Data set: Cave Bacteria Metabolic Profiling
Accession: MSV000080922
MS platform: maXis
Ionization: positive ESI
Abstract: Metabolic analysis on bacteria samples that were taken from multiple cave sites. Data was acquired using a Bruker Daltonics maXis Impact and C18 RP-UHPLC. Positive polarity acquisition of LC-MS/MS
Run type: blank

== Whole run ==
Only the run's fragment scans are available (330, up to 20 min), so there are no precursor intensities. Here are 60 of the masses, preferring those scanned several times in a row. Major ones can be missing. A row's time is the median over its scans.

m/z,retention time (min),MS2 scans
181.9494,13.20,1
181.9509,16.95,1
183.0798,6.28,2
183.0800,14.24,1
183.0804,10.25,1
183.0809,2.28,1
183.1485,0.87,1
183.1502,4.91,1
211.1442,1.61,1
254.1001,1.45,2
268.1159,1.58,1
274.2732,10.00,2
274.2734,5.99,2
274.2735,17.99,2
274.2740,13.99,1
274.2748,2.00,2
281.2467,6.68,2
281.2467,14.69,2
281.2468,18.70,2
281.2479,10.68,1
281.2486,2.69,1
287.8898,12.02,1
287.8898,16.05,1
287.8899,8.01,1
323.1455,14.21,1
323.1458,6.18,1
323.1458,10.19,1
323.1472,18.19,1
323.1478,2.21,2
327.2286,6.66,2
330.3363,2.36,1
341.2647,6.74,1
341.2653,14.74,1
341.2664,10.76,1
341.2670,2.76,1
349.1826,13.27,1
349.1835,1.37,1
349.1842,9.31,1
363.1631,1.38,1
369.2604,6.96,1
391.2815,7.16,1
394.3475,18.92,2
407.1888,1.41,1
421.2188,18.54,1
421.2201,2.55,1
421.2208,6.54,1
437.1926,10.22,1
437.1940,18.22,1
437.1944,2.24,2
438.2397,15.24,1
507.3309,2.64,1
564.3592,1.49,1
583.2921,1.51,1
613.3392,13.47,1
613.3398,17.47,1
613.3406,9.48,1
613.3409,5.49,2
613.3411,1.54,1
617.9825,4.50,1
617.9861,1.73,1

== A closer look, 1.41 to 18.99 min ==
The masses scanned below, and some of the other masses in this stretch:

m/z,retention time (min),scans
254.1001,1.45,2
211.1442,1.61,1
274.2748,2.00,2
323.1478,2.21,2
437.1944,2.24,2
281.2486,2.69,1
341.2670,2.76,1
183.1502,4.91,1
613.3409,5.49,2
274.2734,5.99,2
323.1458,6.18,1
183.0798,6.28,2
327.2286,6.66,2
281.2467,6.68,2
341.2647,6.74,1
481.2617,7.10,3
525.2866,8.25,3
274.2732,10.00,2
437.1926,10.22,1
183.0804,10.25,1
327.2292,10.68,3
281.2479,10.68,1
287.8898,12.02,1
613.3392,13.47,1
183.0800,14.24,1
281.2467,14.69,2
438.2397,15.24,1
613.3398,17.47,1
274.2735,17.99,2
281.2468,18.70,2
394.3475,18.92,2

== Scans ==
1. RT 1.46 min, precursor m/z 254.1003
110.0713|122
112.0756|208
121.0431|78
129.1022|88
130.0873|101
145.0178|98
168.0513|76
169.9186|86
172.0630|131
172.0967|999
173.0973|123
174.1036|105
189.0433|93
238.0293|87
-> Candidate ion formulas, none certain: C12H16NO5+ 0.16.

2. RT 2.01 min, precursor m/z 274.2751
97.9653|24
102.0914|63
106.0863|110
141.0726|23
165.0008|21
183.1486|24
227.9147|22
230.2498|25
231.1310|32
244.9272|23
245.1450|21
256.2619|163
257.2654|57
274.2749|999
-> Tentative composition C16H36NO2+.

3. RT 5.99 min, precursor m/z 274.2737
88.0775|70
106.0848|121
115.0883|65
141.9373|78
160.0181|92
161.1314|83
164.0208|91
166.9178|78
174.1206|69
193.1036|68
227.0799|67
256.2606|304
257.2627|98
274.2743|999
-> Tentative composition C16H36NO2+.

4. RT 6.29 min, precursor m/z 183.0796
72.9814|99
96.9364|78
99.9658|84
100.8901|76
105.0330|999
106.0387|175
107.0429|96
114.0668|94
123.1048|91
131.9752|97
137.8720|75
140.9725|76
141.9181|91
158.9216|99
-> [M+H]+ of C13H10O; best candidate, uncertain: Benzophenone, O=C(c1ccccc1)c1ccccc1. This scan alone may not settle the call.
Chance of each structure for C13H10O [M+H]+:
  Benzophenone, O=C(c1ccccc1)c1ccccc1: 0.68
  1-phenylhepta-3,5-diyn-1-one, CC#CC#CCC(=O)c1ccccc1: 0.06
  2-cyclopenta-2,4-dien-1-ylidene-1-phenylethanone, O=C(C=C1C=CC=C1)c1ccccc1: 0.04
  C=C1C=CC=C1C(=O)c1ccccc1 (in silico): 0.03
  something else: 0.19
Assigned peaks:
  105.0330 C7H5O+ (C6H6 lost)

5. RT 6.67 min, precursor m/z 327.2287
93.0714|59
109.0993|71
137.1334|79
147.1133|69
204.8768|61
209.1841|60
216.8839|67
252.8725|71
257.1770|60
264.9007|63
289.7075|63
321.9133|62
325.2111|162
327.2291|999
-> Composition C20H32NaO2+; not identified further. Another ion of the same compound would help confirm this.

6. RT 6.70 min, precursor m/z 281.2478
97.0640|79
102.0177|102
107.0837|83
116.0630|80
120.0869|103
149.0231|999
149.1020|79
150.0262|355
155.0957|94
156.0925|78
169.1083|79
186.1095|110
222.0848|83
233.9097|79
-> Unknown.

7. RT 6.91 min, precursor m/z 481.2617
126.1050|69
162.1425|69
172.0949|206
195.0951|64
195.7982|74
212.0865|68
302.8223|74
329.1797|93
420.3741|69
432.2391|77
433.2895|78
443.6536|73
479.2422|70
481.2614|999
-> No confident match or formula.

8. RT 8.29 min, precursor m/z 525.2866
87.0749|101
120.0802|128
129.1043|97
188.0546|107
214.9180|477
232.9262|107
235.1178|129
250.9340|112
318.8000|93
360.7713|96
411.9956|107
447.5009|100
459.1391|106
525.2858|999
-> Unassigned.

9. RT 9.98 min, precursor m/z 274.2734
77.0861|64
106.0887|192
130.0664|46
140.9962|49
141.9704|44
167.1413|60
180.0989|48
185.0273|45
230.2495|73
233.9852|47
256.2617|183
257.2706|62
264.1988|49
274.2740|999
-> Tentative composition C16H36NO2+.

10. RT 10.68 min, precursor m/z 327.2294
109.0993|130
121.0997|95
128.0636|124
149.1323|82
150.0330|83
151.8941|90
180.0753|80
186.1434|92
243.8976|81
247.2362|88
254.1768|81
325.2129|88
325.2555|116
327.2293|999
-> Composition C20H32NaO2+; not identified further. Another ion of the same compound would help confirm this.

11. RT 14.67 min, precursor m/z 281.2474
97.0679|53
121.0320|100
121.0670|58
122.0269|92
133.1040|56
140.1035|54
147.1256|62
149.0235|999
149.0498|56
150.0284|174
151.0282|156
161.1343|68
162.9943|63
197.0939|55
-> No annotation.

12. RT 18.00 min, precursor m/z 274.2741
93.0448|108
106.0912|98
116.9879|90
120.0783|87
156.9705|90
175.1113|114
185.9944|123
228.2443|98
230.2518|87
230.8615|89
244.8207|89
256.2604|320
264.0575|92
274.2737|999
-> Tentative composition C16H36NO2+.

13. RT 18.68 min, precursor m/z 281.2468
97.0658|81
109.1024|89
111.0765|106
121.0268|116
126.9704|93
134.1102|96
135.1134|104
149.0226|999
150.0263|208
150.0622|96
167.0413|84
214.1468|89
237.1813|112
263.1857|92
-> Fragments with one fitting formula: 109.1024 C8H13+.

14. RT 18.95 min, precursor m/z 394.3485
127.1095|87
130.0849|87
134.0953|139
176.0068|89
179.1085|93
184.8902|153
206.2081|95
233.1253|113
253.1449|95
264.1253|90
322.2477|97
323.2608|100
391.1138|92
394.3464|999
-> Tentative composition C28H44N+. This scan alone may not settle the call.

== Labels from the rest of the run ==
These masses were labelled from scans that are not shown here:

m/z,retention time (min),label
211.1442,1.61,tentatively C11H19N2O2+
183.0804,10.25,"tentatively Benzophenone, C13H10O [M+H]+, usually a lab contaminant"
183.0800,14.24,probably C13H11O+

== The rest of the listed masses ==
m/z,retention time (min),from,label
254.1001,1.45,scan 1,unknown
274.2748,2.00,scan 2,tentatively C16H36NO2+
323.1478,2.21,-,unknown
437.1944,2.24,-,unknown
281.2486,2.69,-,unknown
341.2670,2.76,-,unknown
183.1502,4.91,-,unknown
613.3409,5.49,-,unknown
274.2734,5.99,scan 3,tentatively C16H36NO2+
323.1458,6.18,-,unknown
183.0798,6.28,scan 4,"tentatively Benzophenone, C13H10O [M+H]+, usually a lab contaminant"
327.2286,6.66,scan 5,probably C20H32NaO2+
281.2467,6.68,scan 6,unknown
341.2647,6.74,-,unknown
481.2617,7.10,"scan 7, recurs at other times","unknown (perhaps background, or a peak's tail)"
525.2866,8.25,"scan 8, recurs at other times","unknown (perhaps background, or a peak's tail)"
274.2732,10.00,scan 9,tentatively C16H36NO2+
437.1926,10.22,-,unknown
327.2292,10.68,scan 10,probably C20H32NaO2+
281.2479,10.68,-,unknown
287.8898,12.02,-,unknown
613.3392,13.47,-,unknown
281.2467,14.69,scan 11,unknown
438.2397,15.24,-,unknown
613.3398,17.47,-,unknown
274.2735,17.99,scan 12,tentatively C16H36NO2+
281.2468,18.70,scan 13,unknown
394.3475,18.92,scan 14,tentatively C28H44N+